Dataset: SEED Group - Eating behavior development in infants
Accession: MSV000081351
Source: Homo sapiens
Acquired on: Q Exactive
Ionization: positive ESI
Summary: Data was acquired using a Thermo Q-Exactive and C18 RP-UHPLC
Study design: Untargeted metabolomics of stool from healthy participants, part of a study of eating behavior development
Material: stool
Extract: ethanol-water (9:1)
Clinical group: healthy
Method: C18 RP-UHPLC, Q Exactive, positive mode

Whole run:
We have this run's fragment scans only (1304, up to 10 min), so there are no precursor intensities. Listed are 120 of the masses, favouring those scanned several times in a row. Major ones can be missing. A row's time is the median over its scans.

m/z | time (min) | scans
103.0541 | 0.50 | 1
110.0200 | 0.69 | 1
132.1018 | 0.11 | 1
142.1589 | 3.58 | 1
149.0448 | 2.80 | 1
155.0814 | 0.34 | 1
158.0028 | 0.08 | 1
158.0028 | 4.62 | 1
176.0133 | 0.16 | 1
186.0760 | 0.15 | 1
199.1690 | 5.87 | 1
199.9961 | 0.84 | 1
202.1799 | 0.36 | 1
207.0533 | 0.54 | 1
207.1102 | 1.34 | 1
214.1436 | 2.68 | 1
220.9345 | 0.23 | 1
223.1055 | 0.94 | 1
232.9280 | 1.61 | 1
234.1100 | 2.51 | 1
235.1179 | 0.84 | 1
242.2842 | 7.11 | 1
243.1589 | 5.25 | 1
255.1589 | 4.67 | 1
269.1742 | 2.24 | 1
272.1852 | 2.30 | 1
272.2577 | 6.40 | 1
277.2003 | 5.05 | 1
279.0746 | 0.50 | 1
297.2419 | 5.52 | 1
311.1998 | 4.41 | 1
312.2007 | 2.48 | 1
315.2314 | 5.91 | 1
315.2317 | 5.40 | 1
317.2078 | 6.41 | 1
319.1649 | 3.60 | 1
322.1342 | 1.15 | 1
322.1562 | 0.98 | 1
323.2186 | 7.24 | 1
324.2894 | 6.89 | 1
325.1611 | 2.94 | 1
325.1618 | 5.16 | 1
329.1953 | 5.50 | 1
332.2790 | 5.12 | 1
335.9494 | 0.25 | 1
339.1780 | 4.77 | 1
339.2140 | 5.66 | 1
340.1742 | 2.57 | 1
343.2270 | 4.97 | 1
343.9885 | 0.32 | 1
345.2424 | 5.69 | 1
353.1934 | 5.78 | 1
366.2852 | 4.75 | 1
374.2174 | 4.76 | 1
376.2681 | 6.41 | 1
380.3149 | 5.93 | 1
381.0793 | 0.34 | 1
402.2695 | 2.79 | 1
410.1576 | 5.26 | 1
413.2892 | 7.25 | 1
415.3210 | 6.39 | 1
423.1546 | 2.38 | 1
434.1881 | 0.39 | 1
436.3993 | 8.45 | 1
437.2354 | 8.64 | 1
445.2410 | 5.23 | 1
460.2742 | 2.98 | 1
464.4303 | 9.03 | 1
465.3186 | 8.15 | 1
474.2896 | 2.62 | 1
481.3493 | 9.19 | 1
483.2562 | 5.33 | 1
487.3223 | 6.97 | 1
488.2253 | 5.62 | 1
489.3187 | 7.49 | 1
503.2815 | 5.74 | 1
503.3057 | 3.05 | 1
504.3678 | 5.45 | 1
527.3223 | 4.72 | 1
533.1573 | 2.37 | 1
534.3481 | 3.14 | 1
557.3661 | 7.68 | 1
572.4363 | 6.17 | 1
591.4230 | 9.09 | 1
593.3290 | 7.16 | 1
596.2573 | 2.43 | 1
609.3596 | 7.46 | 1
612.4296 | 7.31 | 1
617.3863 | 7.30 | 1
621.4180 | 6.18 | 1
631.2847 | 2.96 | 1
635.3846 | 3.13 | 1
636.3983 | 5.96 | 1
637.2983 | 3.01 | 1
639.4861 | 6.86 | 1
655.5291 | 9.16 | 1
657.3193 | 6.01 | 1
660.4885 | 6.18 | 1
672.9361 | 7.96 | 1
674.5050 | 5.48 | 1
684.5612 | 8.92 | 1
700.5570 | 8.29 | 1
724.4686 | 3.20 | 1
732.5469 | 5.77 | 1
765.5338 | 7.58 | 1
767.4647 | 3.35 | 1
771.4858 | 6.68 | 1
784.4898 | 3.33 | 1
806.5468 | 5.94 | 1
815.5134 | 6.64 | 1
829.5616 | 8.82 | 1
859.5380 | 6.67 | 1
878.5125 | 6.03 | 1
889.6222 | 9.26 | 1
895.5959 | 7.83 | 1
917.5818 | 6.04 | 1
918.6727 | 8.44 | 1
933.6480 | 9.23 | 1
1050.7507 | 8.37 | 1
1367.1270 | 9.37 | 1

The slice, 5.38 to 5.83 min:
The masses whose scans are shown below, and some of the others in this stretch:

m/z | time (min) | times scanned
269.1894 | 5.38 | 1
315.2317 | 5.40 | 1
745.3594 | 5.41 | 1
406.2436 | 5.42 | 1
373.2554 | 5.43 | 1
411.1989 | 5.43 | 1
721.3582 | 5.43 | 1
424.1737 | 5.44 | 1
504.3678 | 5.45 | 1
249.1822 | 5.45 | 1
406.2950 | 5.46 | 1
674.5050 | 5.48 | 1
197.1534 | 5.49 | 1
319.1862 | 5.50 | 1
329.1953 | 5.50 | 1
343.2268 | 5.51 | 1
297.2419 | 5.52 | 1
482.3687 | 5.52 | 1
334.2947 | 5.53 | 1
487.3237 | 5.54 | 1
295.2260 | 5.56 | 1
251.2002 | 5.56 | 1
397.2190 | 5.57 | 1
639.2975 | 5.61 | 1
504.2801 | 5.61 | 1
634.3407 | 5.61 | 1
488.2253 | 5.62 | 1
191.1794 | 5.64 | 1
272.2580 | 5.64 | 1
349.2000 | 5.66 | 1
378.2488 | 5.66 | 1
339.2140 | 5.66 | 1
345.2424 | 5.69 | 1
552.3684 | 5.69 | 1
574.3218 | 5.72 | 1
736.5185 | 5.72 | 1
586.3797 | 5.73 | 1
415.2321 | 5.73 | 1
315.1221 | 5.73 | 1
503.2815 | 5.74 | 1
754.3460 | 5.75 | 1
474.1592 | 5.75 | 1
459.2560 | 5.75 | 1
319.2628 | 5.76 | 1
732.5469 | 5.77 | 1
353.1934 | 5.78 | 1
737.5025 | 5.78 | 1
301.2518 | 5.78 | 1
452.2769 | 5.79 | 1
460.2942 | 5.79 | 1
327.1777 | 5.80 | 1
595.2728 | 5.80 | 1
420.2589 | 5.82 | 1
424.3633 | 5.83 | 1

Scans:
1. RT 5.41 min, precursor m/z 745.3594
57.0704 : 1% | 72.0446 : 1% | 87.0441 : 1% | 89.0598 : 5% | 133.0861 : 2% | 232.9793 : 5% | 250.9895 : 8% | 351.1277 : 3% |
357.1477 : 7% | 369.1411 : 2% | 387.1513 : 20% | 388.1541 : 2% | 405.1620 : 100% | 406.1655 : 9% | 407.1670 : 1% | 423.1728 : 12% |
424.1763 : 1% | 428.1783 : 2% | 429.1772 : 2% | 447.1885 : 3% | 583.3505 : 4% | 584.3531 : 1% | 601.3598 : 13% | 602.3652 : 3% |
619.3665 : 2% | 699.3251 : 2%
Ion formula probably C36H57O16+. This scan alone may not settle the call.
Peak formulas, by exact mass: 601.3598 C31H53O11+; 583.3505 C31H51O10+; 423.1728 C14H31O14+; 387.1513 C14H27O12+; 357.1477 C24H21O3+; 89.0598 C4H9O2+

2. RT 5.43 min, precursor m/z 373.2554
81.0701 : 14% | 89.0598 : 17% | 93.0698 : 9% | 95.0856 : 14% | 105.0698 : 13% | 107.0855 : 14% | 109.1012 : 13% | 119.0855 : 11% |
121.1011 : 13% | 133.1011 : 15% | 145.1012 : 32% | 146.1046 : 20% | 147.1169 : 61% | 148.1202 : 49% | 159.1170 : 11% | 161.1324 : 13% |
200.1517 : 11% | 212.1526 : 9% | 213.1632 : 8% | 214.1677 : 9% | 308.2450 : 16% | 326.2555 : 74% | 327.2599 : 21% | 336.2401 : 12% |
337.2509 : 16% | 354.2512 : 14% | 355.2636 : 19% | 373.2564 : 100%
Low-mass fragments fit 161.1324 C12H17+, 159.1170 C12H15+, 147.1169 C11H15+, 145.1012 C11H13+, 121.1011 C9H13+, 119.0855 C9H11+, 109.1012 C8H13+, 107.0855 C8H11+, 105.0698 C8H9+, 95.0856 C7H11+, 93.0698 C7H9+, 89.0598 C4H9O2+, 81.0701 C6H9+. Often a marker: 89.0598 (polyethylene glycol unit); isomers are possible.

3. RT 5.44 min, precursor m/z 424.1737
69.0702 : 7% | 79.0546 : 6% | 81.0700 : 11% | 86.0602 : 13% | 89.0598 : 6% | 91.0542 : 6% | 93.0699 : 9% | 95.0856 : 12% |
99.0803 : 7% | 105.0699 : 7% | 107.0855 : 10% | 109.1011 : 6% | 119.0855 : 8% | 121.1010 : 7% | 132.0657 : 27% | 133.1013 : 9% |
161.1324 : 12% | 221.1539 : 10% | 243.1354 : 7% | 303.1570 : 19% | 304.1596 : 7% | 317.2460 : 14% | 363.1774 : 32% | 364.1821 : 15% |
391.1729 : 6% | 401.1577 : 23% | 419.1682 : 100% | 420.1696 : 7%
Low-mass fragments fit 161.1324 C12H17+, 132.0657 C5H10NO3+, 121.1010 C9H13+, 119.0855 C9H11+, 109.1011 C8H13+, 107.0855 C8H11+, 105.0699 C8H9+, 95.0856 C7H11+, 93.0699 C7H9+, 91.0542 C7H7+, 89.0598 C4H9O2+, 86.0602 C4H8NO+, 81.0700 C6H9+, 79.0546 C6H7+, 69.0702 C5H9+.

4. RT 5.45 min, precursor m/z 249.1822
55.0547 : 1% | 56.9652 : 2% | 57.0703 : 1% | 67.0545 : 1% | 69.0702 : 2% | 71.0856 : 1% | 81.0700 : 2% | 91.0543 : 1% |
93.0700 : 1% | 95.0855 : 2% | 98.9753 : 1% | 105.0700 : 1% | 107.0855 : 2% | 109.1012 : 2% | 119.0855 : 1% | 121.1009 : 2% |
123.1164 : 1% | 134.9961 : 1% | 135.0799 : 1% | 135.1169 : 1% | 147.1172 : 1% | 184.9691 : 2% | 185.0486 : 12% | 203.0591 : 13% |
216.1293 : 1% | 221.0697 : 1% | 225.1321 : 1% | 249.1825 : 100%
Ion formula C14H26NaO2+; adduct and structure open. Another ion of the same compound would help confirm this.

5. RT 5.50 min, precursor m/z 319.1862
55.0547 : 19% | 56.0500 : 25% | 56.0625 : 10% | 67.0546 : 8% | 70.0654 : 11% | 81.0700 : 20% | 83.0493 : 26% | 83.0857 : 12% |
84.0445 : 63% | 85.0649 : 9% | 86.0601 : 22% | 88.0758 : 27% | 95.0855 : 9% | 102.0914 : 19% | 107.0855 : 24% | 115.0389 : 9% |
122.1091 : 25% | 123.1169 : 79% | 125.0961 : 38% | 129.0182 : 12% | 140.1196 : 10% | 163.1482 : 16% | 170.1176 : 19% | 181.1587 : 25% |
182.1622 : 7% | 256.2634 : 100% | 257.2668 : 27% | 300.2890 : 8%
C14H27N2O6+; most likely C14H23NO6 as [M+NH4]+. No structure assigned. Another ion of the same compound would help confirm this.
Peak formulas, by exact mass: 181.1587 C12H21O+; 170.1176 C9H16NO2+; 163.1482 C12H19+; 129.0182 C5H5O4+; 125.0961 C8H13O+; 123.1169 C9H15+; 115.0389 C5H7O3+; 107.0855 C8H11+; 102.0914 C5H12NO+; 95.0855 C7H11+; 88.0758 C4H10NO+; 86.0601 C4H8NO+; 85.0649 C5H9O+; 84.0445 C4H6NO+; 83.0857 C6H11+; 83.0493 C5H7O+; 81.0700 C6H9+; 70.0654 C4H8N+; 67.0546 C5H7+; 56.0500 C3H6N+; 55.0547 C4H7+

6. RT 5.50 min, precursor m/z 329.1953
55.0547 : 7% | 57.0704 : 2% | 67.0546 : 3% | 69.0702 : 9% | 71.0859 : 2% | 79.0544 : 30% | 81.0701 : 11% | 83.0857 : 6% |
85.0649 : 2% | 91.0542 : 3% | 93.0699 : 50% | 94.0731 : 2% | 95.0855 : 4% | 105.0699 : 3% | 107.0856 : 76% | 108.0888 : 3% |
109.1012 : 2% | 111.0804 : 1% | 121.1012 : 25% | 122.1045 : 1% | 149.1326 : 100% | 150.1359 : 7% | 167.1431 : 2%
C17H29O6+; most likely C17H28O6 as [M+H]+. No structure assigned.
Peak formulas, by exact mass: 149.1326 C11H17+; 121.1012 C9H13+; 107.0856 C8H11+; 95.0855 C7H11+; 93.0699 C7H9+; 83.0857 C6H11+; 81.0701 C6H9+; 79.0544 C6H7+; 69.0702 C5H9+; 55.0547 C4H7+

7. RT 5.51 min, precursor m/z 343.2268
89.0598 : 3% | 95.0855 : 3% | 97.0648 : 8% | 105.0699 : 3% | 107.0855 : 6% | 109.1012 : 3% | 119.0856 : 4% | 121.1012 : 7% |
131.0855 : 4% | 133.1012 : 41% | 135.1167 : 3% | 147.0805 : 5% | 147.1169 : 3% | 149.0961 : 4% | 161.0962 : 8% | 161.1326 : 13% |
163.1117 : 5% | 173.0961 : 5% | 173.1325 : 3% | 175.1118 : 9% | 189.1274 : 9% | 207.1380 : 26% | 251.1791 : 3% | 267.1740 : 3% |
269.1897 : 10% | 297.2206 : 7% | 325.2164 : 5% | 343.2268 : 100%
Ion formula probably C22H31O3+. This scan alone may not settle the call.
Peak formulas, by exact mass: 343.2268 precursor; 325.2164 C22H29O2+; 297.2206 C21H29O+; 269.1897 C19H25O+; 267.1740 C19H23O+; 251.1791 C19H23+; 207.1380 C13H19O2+; 189.1274 C13H17O+; 175.1118 C12H15O+; 173.1325 C13H17+; 173.0961 C12H13O+; 163.1117 C11H15O+; 161.1326 C12H17+; 161.0962 C11H13O+; 149.0961 C10H13O+; 147.1169 C11H15+; 147.0805 C10H11O+; 135.1167 C10H15+; 131.0855 C10H11+; 121.1012 C9H13+; 119.0856 C9H11+; 109.1012 C8H13+; 107.0855 C8H11+; 105.0699 C8H9+; 97.0648 C6H9O+; 95.0855 C7H11+

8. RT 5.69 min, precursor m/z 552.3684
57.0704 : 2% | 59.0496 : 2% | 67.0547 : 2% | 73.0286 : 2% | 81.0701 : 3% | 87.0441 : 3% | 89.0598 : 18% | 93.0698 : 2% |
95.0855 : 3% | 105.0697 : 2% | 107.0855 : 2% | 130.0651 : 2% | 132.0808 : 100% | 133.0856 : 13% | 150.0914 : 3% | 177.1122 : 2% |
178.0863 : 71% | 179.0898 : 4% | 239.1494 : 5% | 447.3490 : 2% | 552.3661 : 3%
Low-mass fragments fit 132.0808 C9H10N+, 89.0598 C4H9O2+. Often a marker: 89.0598 (polyethylene glycol unit); isomers are possible. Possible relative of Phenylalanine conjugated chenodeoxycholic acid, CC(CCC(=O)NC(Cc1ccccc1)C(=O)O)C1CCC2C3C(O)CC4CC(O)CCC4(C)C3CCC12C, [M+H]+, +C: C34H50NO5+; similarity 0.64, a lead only.

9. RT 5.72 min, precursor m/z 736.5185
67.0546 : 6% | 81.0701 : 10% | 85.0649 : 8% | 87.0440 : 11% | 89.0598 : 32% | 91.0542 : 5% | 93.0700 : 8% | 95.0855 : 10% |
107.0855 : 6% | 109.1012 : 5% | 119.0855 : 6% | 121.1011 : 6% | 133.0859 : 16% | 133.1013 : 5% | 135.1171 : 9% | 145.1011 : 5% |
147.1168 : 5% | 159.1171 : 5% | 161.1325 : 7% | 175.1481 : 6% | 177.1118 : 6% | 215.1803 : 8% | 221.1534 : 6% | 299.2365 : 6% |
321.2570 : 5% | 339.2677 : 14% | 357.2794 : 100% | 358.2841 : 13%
Low-mass fragments fit 161.1325 C12H17+, 135.1171 C10H15+, 121.1011 C9H13+, 119.0855 C9H11+, 109.1012 C8H13+, 107.0855 C8H11+, 95.0855 C7H11+, 93.0700 C7H9+, 89.0598 C4H9O2+, 87.0440 C4H7O2+, 85.0649 C5H9O+, 81.0701 C6H9+, 67.0546 C5H7+. Often a marker: 89.0598 (polyethylene glycol unit); isomers are possible.

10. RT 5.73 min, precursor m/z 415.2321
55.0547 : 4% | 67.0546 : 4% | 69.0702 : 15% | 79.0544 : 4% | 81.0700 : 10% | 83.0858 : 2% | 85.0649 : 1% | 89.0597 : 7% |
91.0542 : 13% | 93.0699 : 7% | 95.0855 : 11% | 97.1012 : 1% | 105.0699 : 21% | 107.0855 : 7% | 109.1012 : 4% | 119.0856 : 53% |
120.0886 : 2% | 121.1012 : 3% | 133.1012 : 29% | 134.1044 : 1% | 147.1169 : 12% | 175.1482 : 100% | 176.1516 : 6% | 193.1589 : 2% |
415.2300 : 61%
Formula candidates: C21H35O8+, score 0.84. Assuming C21H35O8+: fragments: 175.1482 C13H19+, 147.1169 C11H15+, 119.0856 C9H11+, 109.1012 C8H13+, 107.0855 C8H11+, 105.0699 C8H9+, 95.0855 C7H11+, 93.0699 C7H9+, 91.0542 C7H7+, 89.0597 C4H9O2+, 81.0700 C6H9+, 69.0702 C5H9+, 67.0546 C5H7+.

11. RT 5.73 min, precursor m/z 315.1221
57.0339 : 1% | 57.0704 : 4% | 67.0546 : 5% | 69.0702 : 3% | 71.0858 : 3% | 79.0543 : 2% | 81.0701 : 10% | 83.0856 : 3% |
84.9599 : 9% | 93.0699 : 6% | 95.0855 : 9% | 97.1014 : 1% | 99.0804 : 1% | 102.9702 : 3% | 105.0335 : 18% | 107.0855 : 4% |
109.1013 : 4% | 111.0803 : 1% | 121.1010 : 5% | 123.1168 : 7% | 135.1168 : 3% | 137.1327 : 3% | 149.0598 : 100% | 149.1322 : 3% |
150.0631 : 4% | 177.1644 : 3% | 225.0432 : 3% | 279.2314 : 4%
Tentatively Diethylene glycol dibenzoate, O=C(OCCOCCOC(=O)c1ccccc1)c1ccccc1 (C18H18O5, [M+H]+).
Peak formulas, by exact mass: 149.0598 C9H9O2+; 121.1010 C9H13+; 109.1013 C8H13+; 105.0335 C7H5O+; 95.0855 C7H11+; 93.0699 C7H9+; 81.0701 C6H9+; 67.0546 C5H7+; 57.0704 C4H9+
Ranked candidates for C18H18O5 [M+H]+: 0.65 Diethylene glycol dibenzoate, O=C(OCCOCCOC(=O)c1ccccc1)c1ccccc1; 0.35 not listed

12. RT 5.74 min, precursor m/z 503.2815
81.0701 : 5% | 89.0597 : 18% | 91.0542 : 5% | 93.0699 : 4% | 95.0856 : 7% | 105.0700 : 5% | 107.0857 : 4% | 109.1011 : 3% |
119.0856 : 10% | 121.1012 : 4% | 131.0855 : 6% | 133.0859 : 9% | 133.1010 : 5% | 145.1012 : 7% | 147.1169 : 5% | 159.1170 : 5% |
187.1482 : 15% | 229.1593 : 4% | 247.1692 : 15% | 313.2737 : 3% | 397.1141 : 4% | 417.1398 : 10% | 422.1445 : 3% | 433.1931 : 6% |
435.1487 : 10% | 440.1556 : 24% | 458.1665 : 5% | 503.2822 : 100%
C23H44NaO10+; most likely C23H44O10 as [M+Na]+. No structure assigned. Another ion of the same compound would help confirm this.
Peak formulas, by exact mass: 503.2822 precursor; 313.2737 C19H37O3+; 247.1692 C16H23O2+; 229.1593 C16H21O+; 187.1482 C14H19+; 159.1170 C12H15+; 147.1169 C11H15+; 145.1012 C11H13+; 131.0855 C10H11+; 121.1012 C9H13+; 119.0856 C9H11+; 109.1011 C8H13+; 107.0857 C8H11+; 105.0700 C8H9+; 95.0856 C7H11+; 93.0699 C7H9+; 91.0542 C7H7+; 89.0597 C4H9O2+; 81.0701 C6H9+

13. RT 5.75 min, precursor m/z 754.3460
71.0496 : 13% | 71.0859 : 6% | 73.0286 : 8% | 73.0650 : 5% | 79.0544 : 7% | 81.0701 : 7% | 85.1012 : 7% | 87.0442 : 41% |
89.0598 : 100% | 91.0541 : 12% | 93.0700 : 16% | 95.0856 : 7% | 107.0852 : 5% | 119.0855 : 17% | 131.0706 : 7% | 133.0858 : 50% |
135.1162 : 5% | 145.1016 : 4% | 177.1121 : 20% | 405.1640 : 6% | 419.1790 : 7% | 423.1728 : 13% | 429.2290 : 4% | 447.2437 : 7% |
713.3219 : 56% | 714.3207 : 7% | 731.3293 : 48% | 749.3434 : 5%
Low-mass fragments fit 131.0706 C6H11O3+, 119.0855 C9H11+, 107.0852 C8H11+, 95.0856 C7H11+, 93.0700 C7H9+, 91.0541 C7H7+, 89.0598 C4H9O2+, 87.0442 C4H7O2+, 85.1012 C6H13+, 81.0701 C6H9+, 79.0544 C6H7+, 73.0650 C4H9O+, 73.0286 C3H5O2+, 71.0859 C5H11+, 71.0496 C4H7O+. Often a marker: 89.0598 (polyethylene glycol unit); isomers are possible. Formula candidates: C33H56NO18+, score 0.43.

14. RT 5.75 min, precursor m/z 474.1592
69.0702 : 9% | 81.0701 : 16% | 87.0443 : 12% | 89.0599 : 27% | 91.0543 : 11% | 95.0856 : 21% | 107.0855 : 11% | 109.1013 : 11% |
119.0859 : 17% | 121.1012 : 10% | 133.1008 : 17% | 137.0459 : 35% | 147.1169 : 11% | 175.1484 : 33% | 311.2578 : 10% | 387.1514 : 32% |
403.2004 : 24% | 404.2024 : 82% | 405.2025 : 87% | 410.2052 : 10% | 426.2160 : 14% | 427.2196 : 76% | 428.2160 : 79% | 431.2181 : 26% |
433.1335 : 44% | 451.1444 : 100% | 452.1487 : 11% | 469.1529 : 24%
Low-mass fragments fit 147.1169 C11H15+, 121.1012 C9H13+, 119.0859 C9H11+, 109.1013 C8H13+, 107.0855 C8H11+, 95.0856 C7H11+, 91.0543 C7H7+, 89.0599 C4H9O2+, 87.0443 C4H7O2+, 81.0701 C6H9+, 69.0702 C5H9+. Often a marker: 89.0599 (polyethylene glycol unit); isomers are possible.

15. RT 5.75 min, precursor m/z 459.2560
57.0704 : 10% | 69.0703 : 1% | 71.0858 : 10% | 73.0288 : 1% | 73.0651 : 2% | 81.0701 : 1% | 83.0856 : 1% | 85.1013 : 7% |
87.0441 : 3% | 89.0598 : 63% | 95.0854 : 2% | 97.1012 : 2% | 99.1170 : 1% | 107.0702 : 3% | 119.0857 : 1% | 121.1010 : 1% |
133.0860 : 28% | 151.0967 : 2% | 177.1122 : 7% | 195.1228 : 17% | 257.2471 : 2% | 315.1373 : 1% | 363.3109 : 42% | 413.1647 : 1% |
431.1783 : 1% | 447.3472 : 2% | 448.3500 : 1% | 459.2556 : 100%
C21H40NaO9+; most likely C21H40O9 as [M+Na]+. No structure assigned. Another ion of the same compound would help confirm this.
Peak formulas, by exact mass: 459.2556 precursor; 195.1228 C8H19O5+; 177.1122 C8H17O4+; 107.0702 C4H11O3+; 89.0598 C4H9O2+; 87.0441 C4H7O2+; 85.1013 C6H13+; 71.0858 C5H11+; 57.0704 C4H9+

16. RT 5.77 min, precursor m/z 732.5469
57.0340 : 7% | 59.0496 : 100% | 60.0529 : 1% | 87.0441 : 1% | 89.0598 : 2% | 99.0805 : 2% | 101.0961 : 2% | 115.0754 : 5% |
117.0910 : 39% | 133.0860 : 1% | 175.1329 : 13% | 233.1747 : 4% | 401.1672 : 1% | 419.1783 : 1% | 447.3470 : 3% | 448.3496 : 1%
[M+NH4]+ of C36H74O13: PPG (12), CC(O)COC(C)COC(C)COC(C)COC(C)COC(C)COC(C)COC(C)COC(C)COC(C)COC(C)COC(C)CO. Class: Organooxygen compounds.
Peak formulas, by exact mass: 175.1329 C9H19O3+; 117.0910 C6H13O2+; 115.0754 C6H11O2+; 59.0496 C3H7O+; 57.0340 C3H5O+
Ranked candidates for C36H74O13 [M+NH4]+: 0.95 PPG (12), CC(O)COC(C)COC(C)COC(C)COC(C)COC(C)COC(C)COC(C)COC(C)COC(C)COC(C)COC(C)CO; 0.05 not listed

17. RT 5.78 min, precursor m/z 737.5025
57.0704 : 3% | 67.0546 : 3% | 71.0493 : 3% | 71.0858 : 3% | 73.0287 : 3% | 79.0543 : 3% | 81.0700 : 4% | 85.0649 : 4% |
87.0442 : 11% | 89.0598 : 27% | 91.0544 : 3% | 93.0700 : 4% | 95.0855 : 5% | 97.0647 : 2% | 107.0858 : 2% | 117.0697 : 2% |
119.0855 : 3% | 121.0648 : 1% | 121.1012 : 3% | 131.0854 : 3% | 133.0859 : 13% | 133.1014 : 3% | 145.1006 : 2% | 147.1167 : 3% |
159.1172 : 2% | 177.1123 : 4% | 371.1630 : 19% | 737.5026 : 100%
Elutes with scan 16, and together they fit one molecule, C36H74O13, as [M+NH4]+ there and [M+Na]+ here. [M+Na]+ of C36H74O13, probably PPG (12), CC(O)COC(C)COC(C)COC(C)COC(C)COC(C)COC(C)COC(C)COC(C)COC(C)COC(C)COC(C)CO. Another ion of the same compound would help confirm this.
Peak formulas, by exact mass: 737.5026 precursor; 177.1123 C8H17O4+; 159.1172 C12H15+; 147.1167 C11H15+; 145.1006 C11H13+; 131.0854 C10H11+; 121.1012 C9H13+; 121.0648 C8H9O+; 119.0855 C9H11+; 117.0697 C9H9+; 107.0858 C8H11+; 97.0647 C6H9O+; 95.0855 C7H11+; 93.0700 C7H9+; 91.0544 C7H7+; 89.0598 C4H9O2+; 87.0442 C4H7O2+; 85.0649 C5H9O+; 81.0700 C6H9+; 79.0543 C6H7+; 73.0287 C3H5O2+; 71.0858 C5H11+; 71.0493 C4H7O+; 67.0546 C5H7+; 57.0704 C4H9+

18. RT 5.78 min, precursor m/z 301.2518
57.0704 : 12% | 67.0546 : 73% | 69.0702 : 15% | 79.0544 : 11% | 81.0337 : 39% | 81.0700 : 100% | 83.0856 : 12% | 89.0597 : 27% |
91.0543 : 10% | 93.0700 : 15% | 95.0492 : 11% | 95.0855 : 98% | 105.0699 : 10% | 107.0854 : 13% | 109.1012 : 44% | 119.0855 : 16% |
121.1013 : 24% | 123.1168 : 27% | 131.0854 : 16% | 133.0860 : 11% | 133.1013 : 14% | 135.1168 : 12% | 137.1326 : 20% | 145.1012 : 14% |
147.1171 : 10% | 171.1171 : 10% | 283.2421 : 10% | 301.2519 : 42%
Ion formula C21H33O+; adduct and structure open.
Peak formulas, by exact mass: 301.2519 precursor; 283.2421 C21H31+; 171.1171 C13H15+; 147.1171 C11H15+; 145.1012 C11H13+; 137.1326 C10H17+; 135.1168 C10H15+; 131.0854 C10H11+; 123.1168 C9H15+; 121.1013 C9H13+; 119.0855 C9H11+; 109.1012 C8H13+; 107.0854 C8H11+; 105.0699 C8H9+; 95.0855 C7H11+; 95.0492 C6H7O+; 93.0700 C7H9+; 91.0543 C7H7+; 83.0856 C6H11+; 81.0700 C6H9+; 81.0337 C5H5O+; 79.0544 C6H7+; 69.0702 C5H9+; 67.0546 C5H7+; 57.0704 C4H9+

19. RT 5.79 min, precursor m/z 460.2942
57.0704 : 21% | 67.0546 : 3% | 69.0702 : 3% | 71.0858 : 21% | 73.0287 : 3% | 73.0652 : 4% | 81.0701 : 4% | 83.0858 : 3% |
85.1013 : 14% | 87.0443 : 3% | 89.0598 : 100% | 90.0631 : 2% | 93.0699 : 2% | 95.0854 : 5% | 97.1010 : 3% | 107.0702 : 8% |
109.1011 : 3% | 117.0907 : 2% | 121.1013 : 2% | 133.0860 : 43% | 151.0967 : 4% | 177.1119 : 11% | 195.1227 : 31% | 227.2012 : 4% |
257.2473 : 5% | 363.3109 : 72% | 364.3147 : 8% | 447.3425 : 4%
Tentatively CCCCCCCCCCCCOCCOCCOCCOCCOS(=O)(=O)O or a related isomer (C20H42O8S, [M+NH4]+).
Peak formulas, by exact mass: 363.3109 C20H43O5+; 257.2473 C16H33O2+; 227.2012 C14H27O2+; 195.1227 C8H19O5+; 177.1119 C8H17O4+; 151.0967 C6H15O4+; 107.0702 C4H11O3+; 95.0854 C7H11+; 89.0598 C4H9O2+; 85.1013 C6H13+; 81.0701 C6H9+; 71.0858 C5H11+; 57.0704 C4H9+

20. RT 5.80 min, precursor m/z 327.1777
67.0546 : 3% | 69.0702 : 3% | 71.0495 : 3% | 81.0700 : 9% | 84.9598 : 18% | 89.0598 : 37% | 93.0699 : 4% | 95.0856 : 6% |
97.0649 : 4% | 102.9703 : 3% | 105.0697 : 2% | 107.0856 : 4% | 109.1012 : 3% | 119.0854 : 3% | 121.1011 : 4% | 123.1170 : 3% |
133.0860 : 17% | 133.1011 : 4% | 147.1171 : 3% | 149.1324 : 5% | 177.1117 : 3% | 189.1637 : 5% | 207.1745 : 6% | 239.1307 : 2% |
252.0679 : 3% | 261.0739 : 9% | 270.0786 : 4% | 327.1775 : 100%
Ion formula probably C15H28NaO6+. Another ion of the same compound would help confirm this.
Peak formulas, by exact mass: 327.1775 precursor; 207.1745 C14H23O+; 189.1637 C14H21+; 177.1117 C8H17O4+; 149.1324 C11H17+; 147.1171 C11H15+; 123.1170 C9H15+; 121.1011 C9H13+; 119.0854 C9H11+; 109.1012 C8H13+; 107.0856 C8H11+; 105.0697 C8H9+; 97.0649 C6H9O+; 95.0856 C7H11+; 93.0699 C7H9+; 89.0598 C4H9O2+; 81.0700 C6H9+; 71.0495 C4H7O+; 69.0702 C5H9+; 67.0546 C5H7+

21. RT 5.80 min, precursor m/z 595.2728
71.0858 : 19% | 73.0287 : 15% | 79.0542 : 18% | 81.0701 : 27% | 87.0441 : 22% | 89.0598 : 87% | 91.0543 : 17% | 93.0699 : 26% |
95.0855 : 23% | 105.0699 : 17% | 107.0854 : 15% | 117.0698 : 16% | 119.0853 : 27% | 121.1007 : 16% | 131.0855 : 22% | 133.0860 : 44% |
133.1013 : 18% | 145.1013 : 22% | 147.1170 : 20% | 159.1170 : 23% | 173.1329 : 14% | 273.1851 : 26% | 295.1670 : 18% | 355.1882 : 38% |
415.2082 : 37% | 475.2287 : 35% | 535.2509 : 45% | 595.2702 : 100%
Ion formula probably C28H44NaO12+. Another ion of the same compound would help confirm this.
Peak formulas, by exact mass: 595.2702 precursor; 535.2509 C26H40NaO10+; 475.2287 C24H36NaO8+; 415.2082 C22H32NaO6+; 355.1882 C20H28NaO4+; 295.1670 C18H24NaO2+; 273.1851 C18H25O2+; 173.1329 C13H17+; 159.1170 C12H15+; 147.1170 C11H15+; 145.1013 C11H13+; 131.0855 C10H11+; 121.1007 C9H13+; 119.0853 C9H11+; 117.0698 C9H9+; 107.0854 C8H11+; 105.0699 C8H9+; 95.0855 C7H11+; 93.0699 C7H9+; 91.0543 C7H7+; 89.0598 C4H9O2+; 87.0441 C4H7O2+; 81.0701 C6H9+; 79.0542 C6H7+; 73.0287 C3H5O2+; 71.0858 C5H11+

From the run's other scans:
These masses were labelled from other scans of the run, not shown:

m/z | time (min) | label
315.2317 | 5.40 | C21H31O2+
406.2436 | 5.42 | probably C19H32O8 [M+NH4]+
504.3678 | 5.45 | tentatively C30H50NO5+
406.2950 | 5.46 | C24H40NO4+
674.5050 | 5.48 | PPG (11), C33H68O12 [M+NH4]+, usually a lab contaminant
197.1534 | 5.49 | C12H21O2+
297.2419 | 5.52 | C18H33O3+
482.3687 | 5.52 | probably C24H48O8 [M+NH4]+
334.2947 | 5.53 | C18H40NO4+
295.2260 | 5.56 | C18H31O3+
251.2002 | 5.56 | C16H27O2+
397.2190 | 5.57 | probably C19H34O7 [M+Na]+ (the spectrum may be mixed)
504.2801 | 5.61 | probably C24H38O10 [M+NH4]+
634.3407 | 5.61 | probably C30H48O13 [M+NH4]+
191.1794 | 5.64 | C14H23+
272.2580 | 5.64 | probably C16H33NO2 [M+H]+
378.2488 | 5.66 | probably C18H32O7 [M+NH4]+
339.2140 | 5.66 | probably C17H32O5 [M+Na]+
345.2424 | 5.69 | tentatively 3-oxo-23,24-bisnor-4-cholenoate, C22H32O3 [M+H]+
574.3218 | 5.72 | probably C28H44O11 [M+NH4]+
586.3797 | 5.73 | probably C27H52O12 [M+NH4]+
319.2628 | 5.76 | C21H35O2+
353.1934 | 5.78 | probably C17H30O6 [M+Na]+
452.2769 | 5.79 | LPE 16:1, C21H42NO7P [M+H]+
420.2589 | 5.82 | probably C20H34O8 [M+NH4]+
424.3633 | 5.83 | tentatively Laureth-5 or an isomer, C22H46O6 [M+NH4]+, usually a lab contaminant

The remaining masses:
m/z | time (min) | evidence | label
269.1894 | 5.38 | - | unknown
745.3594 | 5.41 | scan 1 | tentatively C36H57O16+
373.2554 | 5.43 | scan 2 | unknown
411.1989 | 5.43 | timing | probably [M+Na]+ of the molecule that gives 406.2436 (C19H32O8)
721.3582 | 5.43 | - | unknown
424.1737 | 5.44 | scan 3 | unknown
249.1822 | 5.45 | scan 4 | probably C14H26NaO2+
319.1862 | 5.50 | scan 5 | probably C14H23NO6 [M+NH4]+
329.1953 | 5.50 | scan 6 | probably C17H28O6 [M+H]+
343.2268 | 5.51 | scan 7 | tentatively C22H31O3+
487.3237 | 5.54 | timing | probably [M+Na]+ of the molecule that gives 482.3687 (C24H48O8)
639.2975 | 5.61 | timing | probably [M+Na]+ of the molecule that gives 634.3407 (C30H48O13)
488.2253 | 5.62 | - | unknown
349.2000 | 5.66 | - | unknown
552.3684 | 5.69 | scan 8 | unknown
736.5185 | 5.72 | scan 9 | unknown
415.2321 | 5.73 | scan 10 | unknown
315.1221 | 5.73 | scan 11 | tentatively Diethylene glycol dibenzoate, C18H18O5 [M+H]+, usually a lab contaminant
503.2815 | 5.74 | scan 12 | probably C23H44O10 [M+Na]+
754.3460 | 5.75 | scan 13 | unknown
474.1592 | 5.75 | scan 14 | unknown
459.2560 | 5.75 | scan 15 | probably C21H40O9 [M+Na]+
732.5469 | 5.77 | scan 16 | PPG (12), C36H74O13 [M+NH4]+, usually a lab contaminant
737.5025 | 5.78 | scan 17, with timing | probably [M+Na]+ of the molecule that gives 732.5469 (PPG (12)), usually a lab contaminant
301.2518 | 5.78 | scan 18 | C21H33O+
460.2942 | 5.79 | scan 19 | tentatively CCCCCCCCCCCCOCCOCCOCCOCCOS(=O)(=O)O or an isomer, C20H42O8S [M+NH4]+, usually a lab contaminant
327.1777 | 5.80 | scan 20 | tentatively C15H28NaO6+
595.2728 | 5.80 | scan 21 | tentatively C28H44NaO12+

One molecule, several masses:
- At 5.42 min, 2 masses probably come from one molecule, C19H32O8: 406.2436 [M+NH4]+ and 411.1989 [M+Na]+.
- At 5.52 min, 2 masses probably come from one molecule, C24H48O8: 482.3687 [M+NH4]+ and 487.3237 [M+Na]+.
- At 5.61 min, 2 masses probably come from one molecule, C30H48O13: 634.3407 [M+NH4]+ and 639.2975 [M+Na]+.
- At 5.77 min, 2 masses probably come from one molecule, PPG (12) (C36H74O13), usually a lab contaminant: 732.5469 [M+NH4]+ and 737.5025 [M+Na]+.